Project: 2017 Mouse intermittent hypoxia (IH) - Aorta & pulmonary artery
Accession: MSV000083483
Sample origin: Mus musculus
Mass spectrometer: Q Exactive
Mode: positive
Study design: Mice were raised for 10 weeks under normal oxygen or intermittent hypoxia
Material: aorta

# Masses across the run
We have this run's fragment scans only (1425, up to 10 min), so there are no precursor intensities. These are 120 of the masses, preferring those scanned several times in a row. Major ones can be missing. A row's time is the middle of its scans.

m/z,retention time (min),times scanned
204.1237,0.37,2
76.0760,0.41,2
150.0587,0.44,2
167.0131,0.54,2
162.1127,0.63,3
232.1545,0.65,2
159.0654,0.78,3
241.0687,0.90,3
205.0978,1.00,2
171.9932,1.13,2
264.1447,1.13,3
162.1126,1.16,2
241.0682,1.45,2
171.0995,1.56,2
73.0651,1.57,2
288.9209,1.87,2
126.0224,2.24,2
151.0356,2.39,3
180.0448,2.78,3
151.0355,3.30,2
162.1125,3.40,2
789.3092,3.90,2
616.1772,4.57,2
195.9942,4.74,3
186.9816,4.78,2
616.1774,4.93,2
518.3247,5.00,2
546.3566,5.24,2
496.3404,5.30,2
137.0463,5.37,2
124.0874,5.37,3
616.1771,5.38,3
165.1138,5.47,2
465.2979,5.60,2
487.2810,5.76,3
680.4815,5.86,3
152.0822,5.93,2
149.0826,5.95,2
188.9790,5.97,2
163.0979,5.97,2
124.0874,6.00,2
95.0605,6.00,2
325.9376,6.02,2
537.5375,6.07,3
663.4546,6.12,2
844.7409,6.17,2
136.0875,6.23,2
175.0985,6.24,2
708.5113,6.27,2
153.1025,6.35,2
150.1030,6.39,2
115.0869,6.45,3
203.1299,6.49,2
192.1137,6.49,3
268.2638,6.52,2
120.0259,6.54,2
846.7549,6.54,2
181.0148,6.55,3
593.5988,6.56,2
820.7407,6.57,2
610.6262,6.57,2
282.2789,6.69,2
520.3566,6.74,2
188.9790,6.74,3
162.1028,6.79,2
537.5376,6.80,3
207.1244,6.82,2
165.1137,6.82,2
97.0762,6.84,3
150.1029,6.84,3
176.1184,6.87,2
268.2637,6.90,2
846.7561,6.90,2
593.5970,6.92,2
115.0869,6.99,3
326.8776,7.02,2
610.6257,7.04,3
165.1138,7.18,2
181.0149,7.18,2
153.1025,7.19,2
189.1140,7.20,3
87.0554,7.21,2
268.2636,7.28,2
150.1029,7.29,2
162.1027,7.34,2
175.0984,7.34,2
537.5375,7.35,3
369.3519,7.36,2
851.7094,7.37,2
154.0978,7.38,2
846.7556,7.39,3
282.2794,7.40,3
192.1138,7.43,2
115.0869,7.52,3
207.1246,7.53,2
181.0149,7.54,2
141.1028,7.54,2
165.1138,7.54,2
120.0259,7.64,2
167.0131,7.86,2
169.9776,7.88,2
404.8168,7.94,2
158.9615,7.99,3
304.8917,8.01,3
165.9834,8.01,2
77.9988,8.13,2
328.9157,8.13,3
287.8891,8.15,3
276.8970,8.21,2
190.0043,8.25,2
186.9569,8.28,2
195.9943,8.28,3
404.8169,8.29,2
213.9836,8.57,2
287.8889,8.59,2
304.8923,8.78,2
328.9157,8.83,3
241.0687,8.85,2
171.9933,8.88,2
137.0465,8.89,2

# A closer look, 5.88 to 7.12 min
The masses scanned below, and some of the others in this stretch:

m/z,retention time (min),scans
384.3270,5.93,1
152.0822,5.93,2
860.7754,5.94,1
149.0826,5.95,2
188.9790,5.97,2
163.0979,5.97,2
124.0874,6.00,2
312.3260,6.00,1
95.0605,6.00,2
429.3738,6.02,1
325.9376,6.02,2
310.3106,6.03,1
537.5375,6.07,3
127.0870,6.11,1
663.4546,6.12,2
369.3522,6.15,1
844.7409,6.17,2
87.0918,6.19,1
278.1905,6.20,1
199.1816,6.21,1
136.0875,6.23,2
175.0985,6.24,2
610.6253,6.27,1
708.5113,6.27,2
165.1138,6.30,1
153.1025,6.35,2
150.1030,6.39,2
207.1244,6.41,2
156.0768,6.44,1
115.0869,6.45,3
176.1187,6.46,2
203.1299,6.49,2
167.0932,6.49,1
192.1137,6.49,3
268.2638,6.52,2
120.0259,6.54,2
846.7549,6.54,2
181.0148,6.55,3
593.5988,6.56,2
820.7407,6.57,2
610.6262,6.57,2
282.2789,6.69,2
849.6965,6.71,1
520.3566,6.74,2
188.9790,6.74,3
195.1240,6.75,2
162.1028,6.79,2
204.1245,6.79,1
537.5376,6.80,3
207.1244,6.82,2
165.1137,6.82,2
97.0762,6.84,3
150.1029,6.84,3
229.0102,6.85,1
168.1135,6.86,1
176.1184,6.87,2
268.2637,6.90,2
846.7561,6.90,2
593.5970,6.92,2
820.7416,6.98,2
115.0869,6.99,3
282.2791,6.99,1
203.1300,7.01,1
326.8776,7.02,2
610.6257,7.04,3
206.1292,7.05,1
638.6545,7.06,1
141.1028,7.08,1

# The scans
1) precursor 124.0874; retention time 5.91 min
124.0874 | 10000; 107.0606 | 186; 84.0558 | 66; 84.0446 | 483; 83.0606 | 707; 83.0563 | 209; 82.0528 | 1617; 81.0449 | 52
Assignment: Ion formula C6H10N3+; adduct and structure open.
Fragment ions:
- 83.0606 C4H7N2+ (loss of C2H3N)
- 84.0558 C3H6N3+ (loss of C3H4)
- 107.0606 C6H7N2+ (loss of NH3)
- 124.0874 C6H10N3+ precursor

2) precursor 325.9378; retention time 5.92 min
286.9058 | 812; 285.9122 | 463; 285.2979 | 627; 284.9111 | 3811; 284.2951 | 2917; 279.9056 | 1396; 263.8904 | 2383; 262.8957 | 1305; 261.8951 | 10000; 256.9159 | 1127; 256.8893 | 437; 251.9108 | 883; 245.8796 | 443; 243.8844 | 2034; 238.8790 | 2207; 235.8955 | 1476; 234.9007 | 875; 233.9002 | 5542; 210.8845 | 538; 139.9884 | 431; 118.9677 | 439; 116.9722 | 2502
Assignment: Reads as inorganic or metal-containing ion.

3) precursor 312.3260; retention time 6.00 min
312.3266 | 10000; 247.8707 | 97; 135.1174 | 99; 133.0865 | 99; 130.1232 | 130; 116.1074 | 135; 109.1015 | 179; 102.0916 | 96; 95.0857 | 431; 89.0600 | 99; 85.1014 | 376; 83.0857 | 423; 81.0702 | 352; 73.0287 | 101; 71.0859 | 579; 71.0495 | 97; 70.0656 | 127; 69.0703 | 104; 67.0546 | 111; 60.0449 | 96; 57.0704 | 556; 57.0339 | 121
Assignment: C20H42NO+; most likely C20H41NO as [M+H]+. No structure assigned.
Fragment ions:
- 57.0339 C3H5O+
- 57.0704 C4H9+
- 60.0449 C2H6NO+
- 67.0546 C5H7+
- 69.0703 C5H9+
- 70.0656 C4H8N+
- 71.0495 C4H7O+
- 71.0859 C5H11+
- 81.0702 C6H9+
- 83.0857 C6H11+
- 85.1014 C6H13+
- 95.0857 C7H11+
- 102.0916 C5H12NO+
- 109.1015 C8H13+
- 116.1074 C6H14NO+
- 130.1232 C7H16NO+
- 135.1174 C10H15+
- 312.3266 C20H42NO+ precursor

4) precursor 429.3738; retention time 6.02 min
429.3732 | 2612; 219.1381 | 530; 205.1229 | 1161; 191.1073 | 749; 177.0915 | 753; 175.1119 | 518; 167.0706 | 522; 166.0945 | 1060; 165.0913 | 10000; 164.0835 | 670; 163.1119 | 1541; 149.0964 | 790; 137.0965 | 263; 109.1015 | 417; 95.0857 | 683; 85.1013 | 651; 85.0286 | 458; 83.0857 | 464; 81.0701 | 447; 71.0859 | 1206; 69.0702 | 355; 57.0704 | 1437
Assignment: Ion formula C29H49O2+; adduct and structure open.
Fragment ions:
- 57.0704 C4H9+
- 71.0859 C5H11+
- 81.0701 C6H9+
- 83.0857 C6H11+
- 85.0286 C4H5O2+
- 85.1013 C6H13+
- 95.0857 C7H11+
- 109.1015 C8H13+
- 149.0964 C10H13O+
- 163.1119 C11H15O+
- 165.0913 C10H13O2+
- 175.1119 C12H15O+
- 177.0915 C11H13O2+
- 191.1073 C12H15O2+
- 205.1229 C13H17O2+
- 219.1381 C14H19O2+
- 429.3732 C29H49O2+ precursor
Chance of each structure:
- 0.12 Cc1c(C)c2c(c(C)c1O)C=CC(C)(CCCC(C)CCCC(C)CCCC(C)C)O2 as [M+H]+
- 0.09 Tocopherylquinone, CC1=C(C)C(=O)C(CCC(C)(O)CCCC(C)CCCC(C)CCCC(C)C)=C(C)C1=O as [M+H-H2O]+
- 0.04 Cc1c(C)c2c(c(C)c1O)CCC(C)(CCCC(C)CCCC(C)CCCC(C)(C)O)O2 as [M+H-H2O]+
- 0.03 13-hydroxy-alpha-tocopherol, Cc1c(C)c2c(c(C)c1O)CCC(C)(CCCC(C)CCCC(C)CCCC(C)CO)O2 as [M+H-H2O]+
- 0.72 something else

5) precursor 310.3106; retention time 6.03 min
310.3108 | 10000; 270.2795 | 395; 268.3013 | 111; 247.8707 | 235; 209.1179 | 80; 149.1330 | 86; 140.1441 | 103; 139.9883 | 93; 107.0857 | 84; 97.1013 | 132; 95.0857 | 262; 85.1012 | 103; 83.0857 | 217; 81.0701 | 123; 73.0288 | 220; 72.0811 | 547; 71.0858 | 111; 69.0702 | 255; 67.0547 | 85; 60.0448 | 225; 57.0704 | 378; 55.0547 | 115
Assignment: Ion formula C20H40NO+; adduct and structure open.
Fragment ions:
- 55.0547 C4H7+
- 57.0704 C4H9+
- 60.0448 C2H6NO+
- 67.0547 C5H7+
- 69.0702 C5H9+
- 71.0858 C5H11+
- 72.0811 C4H10N+
- 81.0701 C6H9+
- 83.0857 C6H11+
- 85.1012 C6H13+
- 95.0857 C7H11+
- 97.1013 C7H13+
- 107.0857 C8H11+
- 140.1441 C9H18N+
- 149.1330 C11H17+
- 268.3013 C18H38N+ (loss of C2H2O)
- 270.2795 C17H36NO+ (loss of C3H4)
- 310.3108 C20H40NO+ precursor

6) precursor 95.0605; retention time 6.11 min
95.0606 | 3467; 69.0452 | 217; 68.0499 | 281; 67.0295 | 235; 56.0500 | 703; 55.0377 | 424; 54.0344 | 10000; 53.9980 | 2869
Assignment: Ion formula C5H7N2+; adduct and structure open.
Fragment ions:
- 54.0344 C3H4N+ (loss of C2H3N)
- 56.0500 C3H6N+ (loss of C2HN)
- 95.0606 C5H7N2+ precursor

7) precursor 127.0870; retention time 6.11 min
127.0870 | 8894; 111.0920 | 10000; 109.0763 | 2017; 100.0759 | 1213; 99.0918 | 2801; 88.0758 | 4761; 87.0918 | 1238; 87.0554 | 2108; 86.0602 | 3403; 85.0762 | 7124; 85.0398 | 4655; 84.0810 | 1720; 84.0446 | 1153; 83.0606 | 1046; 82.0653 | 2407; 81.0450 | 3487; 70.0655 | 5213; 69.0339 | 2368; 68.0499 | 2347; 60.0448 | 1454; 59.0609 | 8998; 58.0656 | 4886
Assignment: Ion formula C6H11N2O+; adduct and structure open.
Fragment ions:
- 58.0656 C3H8N+ (loss of C3H3NO)
- 59.0609 C2H7N2+ (loss of C4H4O)
- 60.0448 C2H6NO+ (loss of C4H5N)
- 68.0499 C4H6N+ (loss of C2H5NO)
- 69.0339 C4H5O+ (loss of C2H6N2)
- 70.0655 C4H8N+ (loss of C2H3NO)
- 81.0450 C4H5N2+ (loss of C2H6O)
- 82.0653 C5H8N+ (loss of CH3NO)
- 83.0606 C4H7N2+ (loss of C2H4O)
- 84.0446 C4H6NO+ (loss of C2H5N)
- 84.0810 C5H10N+ (loss of HNCO)
- 85.0398 C3H5N2O+ (loss of C3H6)
- 85.0762 C4H9N2+ (loss of C2H2O)
- 86.0602 C4H8NO+ (loss of C2H3N)
- 87.0554 C3H7N2O+ (loss of C3H4)
- 88.0758 C4H10NO+ (loss of C2HN)
- 99.0918 C5H11N2+ (loss of CO)
- 100.0759 C5H10NO+ (loss of HCN)
- 109.0763 C6H9N2+ (loss of H2O)
- 127.0870 C6H11N2O+ precursor

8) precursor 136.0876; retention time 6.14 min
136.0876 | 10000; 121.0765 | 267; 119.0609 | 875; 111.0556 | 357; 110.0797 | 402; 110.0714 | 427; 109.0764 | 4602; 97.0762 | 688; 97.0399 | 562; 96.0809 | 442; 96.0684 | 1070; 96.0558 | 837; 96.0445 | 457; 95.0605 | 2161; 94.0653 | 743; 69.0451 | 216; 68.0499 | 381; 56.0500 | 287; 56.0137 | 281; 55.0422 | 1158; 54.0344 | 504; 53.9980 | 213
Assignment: Ion formula C7H10N3+; adduct and structure open.
Fragment ions:
- 54.0344 C3H4N+ (loss of C4H6N2)
- 56.0500 C3H6N+ (loss of C4H4N2)
- 68.0499 C4H6N+ (loss of C3H4N2)
- 69.0451 C3H5N2+ (loss of C4H5N)
- 94.0653 C6H8N+ (loss of CH2N2)
- 95.0605 C5H7N2+ (loss of C2H3N)
- 96.0558 C4H6N3+ (loss of C3H4)
- 96.0809 C6H10N+ (loss of CN2)
- 97.0762 C5H9N2+ (loss of C2HN)
- 109.0764 C6H9N2+ (loss of HCN)
- 110.0714 C5H8N3+ (loss of C2H2)
- 119.0609 C7H7N2+ (loss of NH3)
- 136.0876 C7H10N3+ precursor

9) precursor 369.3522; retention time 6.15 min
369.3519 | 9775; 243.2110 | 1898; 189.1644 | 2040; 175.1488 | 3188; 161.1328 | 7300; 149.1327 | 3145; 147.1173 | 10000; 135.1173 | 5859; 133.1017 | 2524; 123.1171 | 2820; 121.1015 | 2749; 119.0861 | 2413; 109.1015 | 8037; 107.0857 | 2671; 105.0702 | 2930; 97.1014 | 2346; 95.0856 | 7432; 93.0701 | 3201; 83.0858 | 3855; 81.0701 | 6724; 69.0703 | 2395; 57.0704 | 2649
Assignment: Ion formula C27H45+; adduct and structure open. Class: Steroids and steroid derivatives.
Fragment ions:
- 57.0704 C4H9+
- 69.0703 C5H9+
- 81.0701 C6H9+
- 83.0858 C6H11+
- 93.0701 C7H9+
- 95.0856 C7H11+
- 97.1014 C7H13+
- 105.0702 C8H9+
- 107.0857 C8H11+
- 109.1015 C8H13+
- 119.0861 C9H11+
- 121.1015 C9H13+
- 123.1171 C9H15+
- 133.1017 C10H13+
- 135.1173 C10H15+
- 147.1173 C11H15+
- 149.1327 C11H17+
- 161.1328 C12H17+
- 175.1488 C13H19+
- 189.1644 C14H21+
- 243.2110 C18H27+
- 369.3519 C27H45+ precursor

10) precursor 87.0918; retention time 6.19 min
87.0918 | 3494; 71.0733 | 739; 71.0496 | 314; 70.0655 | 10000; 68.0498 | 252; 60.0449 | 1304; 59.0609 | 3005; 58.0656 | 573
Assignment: C4H11N2+; most likely C4H10N2 as [M+H]+. No structure assigned.
Fragment ions:
- 58.0656 C3H8N+ (loss of CH3N)
- 59.0609 C2H7N2+ (loss of C2H4)
- 70.0655 C4H8N+ (loss of NH3)
- 87.0918 C4H11N2+ precursor
Chance of each structure for C4H10N2 [M+H]+:
- 0.61 Piperazine, C1CNCCN1
- 0.04 pyrrolidin-3-amine, NC1CCNC1
- 0.35 something else

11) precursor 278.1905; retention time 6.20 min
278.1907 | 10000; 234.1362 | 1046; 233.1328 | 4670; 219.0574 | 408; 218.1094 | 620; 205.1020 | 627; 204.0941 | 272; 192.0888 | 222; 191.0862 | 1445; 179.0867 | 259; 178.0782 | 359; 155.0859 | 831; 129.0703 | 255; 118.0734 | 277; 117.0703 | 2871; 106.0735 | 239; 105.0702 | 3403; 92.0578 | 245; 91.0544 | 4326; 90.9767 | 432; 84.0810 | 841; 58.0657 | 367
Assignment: Ion formula C20H24N+; adduct and structure open. Class: Dibenzocycloheptenes.
Fragment ions:
- 58.0657 C3H8N+
- 84.0810 C5H10N+
- 91.0544 C7H7+
- 105.0702 C8H9+
- 117.0703 C9H9+
- 129.0703 C10H9+
- 155.0859 C12H11+
- 179.0867 C14H11+ (loss of C6H13N)
- 191.0862 C15H11+ (loss of C5H13N)
- 205.1020 C16H13+ (loss of C4H11N)
- 218.1094 C17H14+•
- 233.1328 C18H17+ (loss of C2H7N)
- 278.1907 C20H24N+ precursor

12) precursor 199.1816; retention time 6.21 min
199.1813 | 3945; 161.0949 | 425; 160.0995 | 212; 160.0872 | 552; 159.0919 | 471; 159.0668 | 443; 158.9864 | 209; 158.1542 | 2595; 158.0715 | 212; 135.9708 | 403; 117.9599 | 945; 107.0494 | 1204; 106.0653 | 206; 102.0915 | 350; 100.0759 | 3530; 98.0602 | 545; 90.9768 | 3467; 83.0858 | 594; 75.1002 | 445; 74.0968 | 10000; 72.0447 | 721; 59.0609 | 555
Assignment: C11H23N2O+; most likely C11H22N2O as [M+H]+. No structure assigned.
Fragment ions:
- 59.0609 C2H7N2+
- 72.0447 C3H6NO+
- 74.0968 C4H12N+
- 83.0858 C6H11+
- 98.0602 C5H8NO+
- 100.0759 C5H10NO+ (loss of C6H13N)
- 107.0494 C7H7O+
- 158.1542 C9H20NO+ (loss of C2H3N)
- 199.1813 C11H23N2O+ precursor
Chance of each structure for C11H22N2O [M+H]+:
- 0.29 3-cyclohexyl-1,1-diethylurea, CCN(CC)C(=O)NC1CCCCC1
- 0.71 something else

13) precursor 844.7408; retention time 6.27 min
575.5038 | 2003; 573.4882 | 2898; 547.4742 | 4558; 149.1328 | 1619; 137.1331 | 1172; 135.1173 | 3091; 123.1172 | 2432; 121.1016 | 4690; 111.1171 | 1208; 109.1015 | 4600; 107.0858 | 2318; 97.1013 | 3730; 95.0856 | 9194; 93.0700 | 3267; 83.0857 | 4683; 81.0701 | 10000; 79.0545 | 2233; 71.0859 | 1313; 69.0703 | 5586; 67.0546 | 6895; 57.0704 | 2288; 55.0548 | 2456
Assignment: triacylglycerol; TG 50:4; C53H94O6; [M+NH4]+. Only the total of carbons and double bonds is known.
Fragment ions:
- 55.0548 C4H7+
- 57.0704 C4H9+
- 67.0546 C5H7+
- 69.0703 C5H9+
- 71.0859 C5H11+
- 79.0545 C6H7+
- 81.0701 C6H9+
- 83.0857 C6H11+
- 93.0700 C7H9+
- 95.0856 C7H11+
- 97.1013 C7H13+
- 107.0858 C8H11+
- 109.1015 C8H13+
- 111.1171 C8H15+
- 121.1016 C9H13+
- 123.1172 C9H15+
- 135.1173 C10H15+
- 137.1331 C10H17+
- 149.1328 C11H17+
- 547.4742 C35H63O4+
- 573.4882 C37H65O4+
- 575.5038 C37H67O4+

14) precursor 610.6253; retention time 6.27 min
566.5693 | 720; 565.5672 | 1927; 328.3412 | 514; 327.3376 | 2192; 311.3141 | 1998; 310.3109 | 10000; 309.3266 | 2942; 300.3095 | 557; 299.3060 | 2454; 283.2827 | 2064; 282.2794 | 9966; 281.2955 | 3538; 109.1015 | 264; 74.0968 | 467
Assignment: Best ion formula, uncertain: C38H80N3O2+. This ion alone may not settle the call.
Fragment ions:
- 74.0968 C4H12N+
- 281.2955 C18H37N2+
- 282.2794 C18H36NO+
- 299.3060 C18H39N2O+
- 309.3266 C20H41N2+
- 310.3109 C20H40NO+
- 327.3376 C20H43N2O+
- 565.5672 C36H73N2O2+ (loss of C2H7N)

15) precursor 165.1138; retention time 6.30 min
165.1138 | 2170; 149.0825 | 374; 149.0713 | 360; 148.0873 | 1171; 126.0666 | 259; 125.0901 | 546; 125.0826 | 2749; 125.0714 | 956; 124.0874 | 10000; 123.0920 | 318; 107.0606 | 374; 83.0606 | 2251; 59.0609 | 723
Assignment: Ion formula C8H13N4+; adduct and structure open.
Fragment ions:
- 59.0609 C2H7N2+
- 83.0606 C4H7N2+ (loss of C4H6N2)
- 124.0874 C6H10N3+ (loss of C2H3N)
- 125.0826 C5H9N4+ (loss of C3H4)
- 148.0873 C8H10N3+ (loss of NH3)
- 165.1138 C8H13N4+ precursor

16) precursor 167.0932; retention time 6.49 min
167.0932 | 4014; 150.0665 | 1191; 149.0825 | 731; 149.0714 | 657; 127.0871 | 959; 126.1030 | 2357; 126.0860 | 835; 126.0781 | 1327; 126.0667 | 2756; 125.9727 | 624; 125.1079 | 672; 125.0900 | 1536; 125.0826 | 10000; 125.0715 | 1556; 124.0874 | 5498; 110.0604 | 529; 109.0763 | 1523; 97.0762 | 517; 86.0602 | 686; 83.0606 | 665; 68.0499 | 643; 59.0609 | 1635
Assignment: Ion formula C7H11N4O+; adduct and structure open.
Fragment ions:
- 59.0609 C2H7N2+
- 68.0499 C4H6N+ (loss of C3H5N3O)
- 83.0606 C4H7N2+ (loss of C3H4N2O)
- 86.0602 C4H8NO+ (loss of C3H3N3)
- 97.0762 C5H9N2+ (loss of C2H2N2O)
- 109.0763 C6H9N2+ (loss of CH2N2O)
- 110.0604 C6H8NO+ (loss of CH3N3)
- 124.0874 C6H10N3+ (loss of HNCO)
- 125.0715 C6H9N2O+ (loss of CH2N2)
- 125.0826 C5H9N4+ (loss of C2H2O)
- 126.0667 C5H8N3O+ (loss of C2H3N)
- 127.0871 C6H11N2O+ (loss of CN2)
- 149.0825 C7H9N4+ (loss of H2O)
- 150.0665 C7H8N3O+ (loss of NH3)
- 167.0932 C7H11N4O+ precursor

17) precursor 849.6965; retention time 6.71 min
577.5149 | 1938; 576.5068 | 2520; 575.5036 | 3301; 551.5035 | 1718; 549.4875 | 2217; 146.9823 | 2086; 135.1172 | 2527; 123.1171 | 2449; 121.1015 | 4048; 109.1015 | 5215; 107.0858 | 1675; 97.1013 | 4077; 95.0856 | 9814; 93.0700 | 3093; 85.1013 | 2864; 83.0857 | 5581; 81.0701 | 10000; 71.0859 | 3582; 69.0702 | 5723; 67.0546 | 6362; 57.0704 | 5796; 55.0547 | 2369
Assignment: Best ion formula, uncertain: C53H94NaO6+.
Fragment ions:
- 55.0547 C4H7+
- 57.0704 C4H9+
- 67.0546 C5H7+
- 69.0702 C5H9+
- 71.0859 C5H11+
- 81.0701 C6H9+
- 83.0857 C6H11+
- 85.1013 C6H13+
- 93.0700 C7H9+
- 95.0856 C7H11+
- 97.1013 C7H13+
- 107.0858 C8H11+
- 109.1015 C8H13+
- 121.1015 C9H13+
- 123.1171 C9H15+
- 135.1172 C10H15+

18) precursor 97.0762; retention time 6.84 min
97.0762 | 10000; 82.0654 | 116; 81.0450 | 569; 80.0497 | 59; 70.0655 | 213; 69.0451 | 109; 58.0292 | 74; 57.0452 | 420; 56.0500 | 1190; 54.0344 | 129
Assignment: Ion formula C5H9N2+; adduct and structure open.
Fragment ions:
- 54.0344 C3H4N+ (loss of C2H5N)
- 56.0500 C3H6N+ (loss of C2H3N)
- 57.0452 C2H5N2+ (loss of C3H4)
- 69.0451 C3H5N2+ (loss of C2H4)
- 70.0655 C4H8N+ (loss of HCN)
- 80.0497 C5H6N+ (loss of NH3)
- 81.0450 C4H5N2+ (loss of CH4)
- 97.0762 C5H9N2+ precursor

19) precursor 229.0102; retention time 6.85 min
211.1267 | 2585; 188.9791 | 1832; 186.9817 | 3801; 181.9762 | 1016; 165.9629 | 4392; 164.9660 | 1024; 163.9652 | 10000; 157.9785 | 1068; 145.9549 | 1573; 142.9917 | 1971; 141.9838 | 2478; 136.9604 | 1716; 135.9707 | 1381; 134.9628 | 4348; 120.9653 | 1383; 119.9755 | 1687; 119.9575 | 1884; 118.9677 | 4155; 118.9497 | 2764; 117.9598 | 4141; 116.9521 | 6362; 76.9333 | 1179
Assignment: Reads as inorganic or metal-containing ion.

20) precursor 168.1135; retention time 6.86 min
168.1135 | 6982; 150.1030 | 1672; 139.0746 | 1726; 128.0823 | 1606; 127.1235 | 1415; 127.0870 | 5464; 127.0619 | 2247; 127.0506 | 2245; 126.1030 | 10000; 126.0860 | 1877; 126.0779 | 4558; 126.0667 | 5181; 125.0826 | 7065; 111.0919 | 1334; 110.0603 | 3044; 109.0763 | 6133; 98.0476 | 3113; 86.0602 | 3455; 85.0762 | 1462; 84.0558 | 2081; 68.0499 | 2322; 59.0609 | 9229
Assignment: Best ion formula, uncertain: C8H14N3O+.
Fragment ions:
- 59.0609 C2H7N2+
- 68.0499 C4H6N+
- 84.0558 C3H6N3+ (loss of C5H8O)
- 85.0762 C4H9N2+ (loss of C4H5NO)
- 86.0602 C4H8NO+ (loss of C4H6N2)
- 109.0763 C6H9N2+ (loss of C2H5NO)
- 110.0603 C6H8NO+ (loss of C2H6N2)
- 111.0919 C6H11N2+ (loss of C2H3NO)
- 126.0667 C5H8N3O+ (loss of C3H6)
- 126.1030 C6H12N3+ (loss of C2H2O)
- 127.0870 C6H11N2O+ (loss of C2H3N)
- 128.0823 C5H10N3O+ (loss of C3H4)
- 139.0746 C6H9N3O+•
- 150.1030 C8H12N3+ (loss of H2O)
- 168.1135 C8H14N3O+ precursor

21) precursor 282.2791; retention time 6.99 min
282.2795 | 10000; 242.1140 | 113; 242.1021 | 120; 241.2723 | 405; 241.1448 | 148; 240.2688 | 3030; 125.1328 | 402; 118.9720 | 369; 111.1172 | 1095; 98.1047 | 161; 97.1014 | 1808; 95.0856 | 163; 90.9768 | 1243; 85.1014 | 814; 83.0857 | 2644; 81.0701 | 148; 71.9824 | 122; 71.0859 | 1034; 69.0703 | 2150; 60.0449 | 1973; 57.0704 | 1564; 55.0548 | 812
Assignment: Ion formula C18H36NO+; adduct and structure open. May be an in-source fragment.
Fragment ions:
- 55.0548 C4H7+
- 57.0704 C4H9+
- 60.0449 C2H6NO+
- 69.0703 C5H9+
- 71.0859 C5H11+
- 81.0701 C6H9+
- 83.0857 C6H11+
- 85.1014 C6H13+
- 95.0856 C7H11+
- 97.1014 C7H13+
- 111.1172 C8H15+
- 125.1328 C9H17+
- 240.2688 C16H34N+ (loss of C2H2O)
- 282.2795 C18H36NO+ precursor

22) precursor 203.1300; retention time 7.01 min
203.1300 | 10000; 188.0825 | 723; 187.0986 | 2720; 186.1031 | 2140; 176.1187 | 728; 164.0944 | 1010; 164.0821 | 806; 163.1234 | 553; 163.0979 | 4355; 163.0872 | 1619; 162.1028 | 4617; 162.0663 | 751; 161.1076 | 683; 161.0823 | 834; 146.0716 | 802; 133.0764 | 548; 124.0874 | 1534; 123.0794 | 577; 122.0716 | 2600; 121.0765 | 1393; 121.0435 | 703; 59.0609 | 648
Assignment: Ion formula C11H15N4+; adduct and structure open.
Fragment ions:
- 59.0609 C2H7N2+
- 121.0765 C7H9N2+ (loss of C4H6N2)
- 122.0716 C6H8N3+ (loss of C5H7N)
- 123.0794 C6H9N3+•
- 124.0874 C6H10N3+ (loss of C5H5N)
- 133.0764 C8H9N2+ (loss of C3H6N2)
- 146.0716 C8H8N3+ (loss of C3H7N)
- 161.0823 C8H9N4+ (loss of C3H6)
- 161.1076 C10H13N2+ (loss of CH2N2)
- 162.1028 C9H12N3+ (loss of C2H3N)
- 163.0979 C8H11N4+ (loss of C3H4)
- 163.1234 C10H15N2+ (loss of CN2)
- 176.1187 C10H14N3+ (loss of HCN)
- 186.1031 C11H12N3+ (loss of NH3)
- 187.0986 C10H11N4+ (loss of CH4)
- 203.1300 C11H15N4+ precursor

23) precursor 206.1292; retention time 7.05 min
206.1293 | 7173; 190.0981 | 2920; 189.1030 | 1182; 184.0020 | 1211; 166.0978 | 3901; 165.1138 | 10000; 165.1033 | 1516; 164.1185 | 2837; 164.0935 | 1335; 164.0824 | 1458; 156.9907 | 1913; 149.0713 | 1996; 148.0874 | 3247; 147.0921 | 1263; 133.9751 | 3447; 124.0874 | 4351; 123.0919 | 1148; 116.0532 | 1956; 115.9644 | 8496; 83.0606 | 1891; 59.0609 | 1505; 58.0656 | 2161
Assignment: Losses from the precursor: NH3 to 189.1030, C2H2O to 164.1185, C3H6 to 164.0824. Small ions: 166.0978 C8H12N3O+, 165.1138 C8H13N4+, 164.1185 C9H14N3+, 164.0935 C7H10N5+, 148.0874 C8H10N3+, 147.0921 C9H11N2+, 124.0874 C6H10N3+, 123.0919 C7H11N2+, 83.0606 C4H7N2+, 59.0609 C2H7N2+, 58.0656 C3H8N+. No formula scored well. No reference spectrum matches.

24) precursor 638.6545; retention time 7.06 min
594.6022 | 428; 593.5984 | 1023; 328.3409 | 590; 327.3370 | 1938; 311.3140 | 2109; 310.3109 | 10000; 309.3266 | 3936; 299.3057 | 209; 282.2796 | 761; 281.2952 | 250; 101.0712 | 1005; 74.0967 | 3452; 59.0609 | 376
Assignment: Losses from the precursor: C2H7N to 593.5984. Small ions: 101.0712 C4H9N2O+, 74.0967 C4H12N+. No formula scored well. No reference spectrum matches.

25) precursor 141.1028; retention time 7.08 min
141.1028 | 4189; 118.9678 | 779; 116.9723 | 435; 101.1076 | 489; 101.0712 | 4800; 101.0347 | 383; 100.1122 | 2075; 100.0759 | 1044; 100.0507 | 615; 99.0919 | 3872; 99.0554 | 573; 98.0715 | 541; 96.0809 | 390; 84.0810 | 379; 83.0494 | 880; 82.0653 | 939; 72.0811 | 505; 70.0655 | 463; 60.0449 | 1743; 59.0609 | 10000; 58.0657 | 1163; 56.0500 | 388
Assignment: C7H13N2O+; most likely C7H12N2O as [M+H]+. No structure assigned.
Fragment ions:
- 58.0657 C3H8N+ (loss of C4H5NO)
- 59.0609 C2H7N2+ (loss of C5H6O)
- 60.0449 C2H6NO+ (loss of C5H7N)
- 70.0655 C4H8N+ (loss of C3H5NO)
- 72.0811 C4H10N+ (loss of C3H3NO)
- 82.0653 C5H8N+ (loss of C2H5NO)
- 83.0494 C5H7O+ (loss of C2H6N2)
- 99.0554 C4H7N2O+ (loss of C3H6)
- 99.0919 C5H11N2+ (loss of C2H2O)
- 100.0759 C5H10NO+ (loss of C2H3N)
- 101.0712 C4H9N2O+ (loss of C3H4)
- 141.1028 C7H13N2O+ precursor

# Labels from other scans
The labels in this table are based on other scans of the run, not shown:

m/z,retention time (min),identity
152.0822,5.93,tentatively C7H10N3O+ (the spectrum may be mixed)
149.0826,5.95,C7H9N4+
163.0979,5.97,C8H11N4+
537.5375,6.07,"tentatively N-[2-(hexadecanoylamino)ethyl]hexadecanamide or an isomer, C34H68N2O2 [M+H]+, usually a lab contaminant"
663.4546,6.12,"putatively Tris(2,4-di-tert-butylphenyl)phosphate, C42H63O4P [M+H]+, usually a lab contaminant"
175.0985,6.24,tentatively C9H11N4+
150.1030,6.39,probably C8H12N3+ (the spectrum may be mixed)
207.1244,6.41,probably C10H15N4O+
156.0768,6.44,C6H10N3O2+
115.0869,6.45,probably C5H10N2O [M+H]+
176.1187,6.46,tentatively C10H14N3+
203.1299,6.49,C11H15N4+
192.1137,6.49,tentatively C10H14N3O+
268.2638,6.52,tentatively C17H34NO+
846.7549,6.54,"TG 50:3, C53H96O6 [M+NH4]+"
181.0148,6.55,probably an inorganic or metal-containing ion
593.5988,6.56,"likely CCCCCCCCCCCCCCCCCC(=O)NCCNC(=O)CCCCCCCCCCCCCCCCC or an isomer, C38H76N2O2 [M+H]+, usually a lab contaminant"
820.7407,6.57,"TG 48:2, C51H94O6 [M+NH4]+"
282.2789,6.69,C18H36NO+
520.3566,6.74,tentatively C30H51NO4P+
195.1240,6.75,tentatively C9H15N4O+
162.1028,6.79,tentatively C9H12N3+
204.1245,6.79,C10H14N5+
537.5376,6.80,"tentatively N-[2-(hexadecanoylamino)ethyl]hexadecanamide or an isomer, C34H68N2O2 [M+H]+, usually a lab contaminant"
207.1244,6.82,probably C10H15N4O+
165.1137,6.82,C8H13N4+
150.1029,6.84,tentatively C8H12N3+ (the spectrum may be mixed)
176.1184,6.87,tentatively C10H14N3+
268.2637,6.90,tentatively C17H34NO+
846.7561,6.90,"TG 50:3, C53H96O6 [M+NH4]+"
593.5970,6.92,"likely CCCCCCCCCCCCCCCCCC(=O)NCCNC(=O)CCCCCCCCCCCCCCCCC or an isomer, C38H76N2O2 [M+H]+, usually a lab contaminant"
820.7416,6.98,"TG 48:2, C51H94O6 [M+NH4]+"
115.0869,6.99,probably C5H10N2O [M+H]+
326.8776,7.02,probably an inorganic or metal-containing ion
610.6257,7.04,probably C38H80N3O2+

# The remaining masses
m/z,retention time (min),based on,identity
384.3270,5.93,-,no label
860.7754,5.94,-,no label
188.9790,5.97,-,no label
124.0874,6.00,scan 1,C6H10N3+
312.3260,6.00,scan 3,probably C20H41NO [M+H]+
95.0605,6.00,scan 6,C5H7N2+
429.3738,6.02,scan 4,C29H49O2+
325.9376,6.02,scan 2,probably an inorganic or metal-containing ion
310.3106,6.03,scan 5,C20H40NO+
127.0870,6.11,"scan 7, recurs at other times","C6H11N2O+ (perhaps background, or a peak's tail)"
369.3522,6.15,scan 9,C27H45+
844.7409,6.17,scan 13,"TG 50:4, C53H94O6 [M+NH4]+"
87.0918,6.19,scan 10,probably C4H10N2 [M+H]+
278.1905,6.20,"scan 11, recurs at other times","C20H24N+ (perhaps background, or a peak's tail)"
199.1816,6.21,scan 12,probably C11H22N2O [M+H]+
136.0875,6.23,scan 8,C7H10N3+
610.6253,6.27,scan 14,tentatively C38H80N3O2+
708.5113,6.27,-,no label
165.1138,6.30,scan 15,C8H13N4+
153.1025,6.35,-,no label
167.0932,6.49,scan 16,C7H11N4O+
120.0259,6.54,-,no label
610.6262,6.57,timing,"probably [M+NH4]+ of the molecule that gives 593.5988 (C38H76N2O2), usually a lab contaminant"
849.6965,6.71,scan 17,tentatively C53H94NaO6+
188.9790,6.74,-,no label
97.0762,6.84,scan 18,C5H9N2+
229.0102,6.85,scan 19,probably an inorganic or metal-containing ion
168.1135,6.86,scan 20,tentatively C8H14N3O+
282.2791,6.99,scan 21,C18H36NO+
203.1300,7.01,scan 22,C11H15N4+
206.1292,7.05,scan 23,no label
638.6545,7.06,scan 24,no label
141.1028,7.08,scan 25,probably C7H12N2O [M+H]+

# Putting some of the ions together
- At 6.56 min, 2 masses probably come from one molecule, likely CCCCCCCCCCCCCCCCCC(=O)NCCNC(=O)CCCCCCCCCCCCCCCCC or an isomer (C38H76N2O2), usually a lab contaminant: 593.5988 [M+H]+ and 610.6262 [M+NH4]+.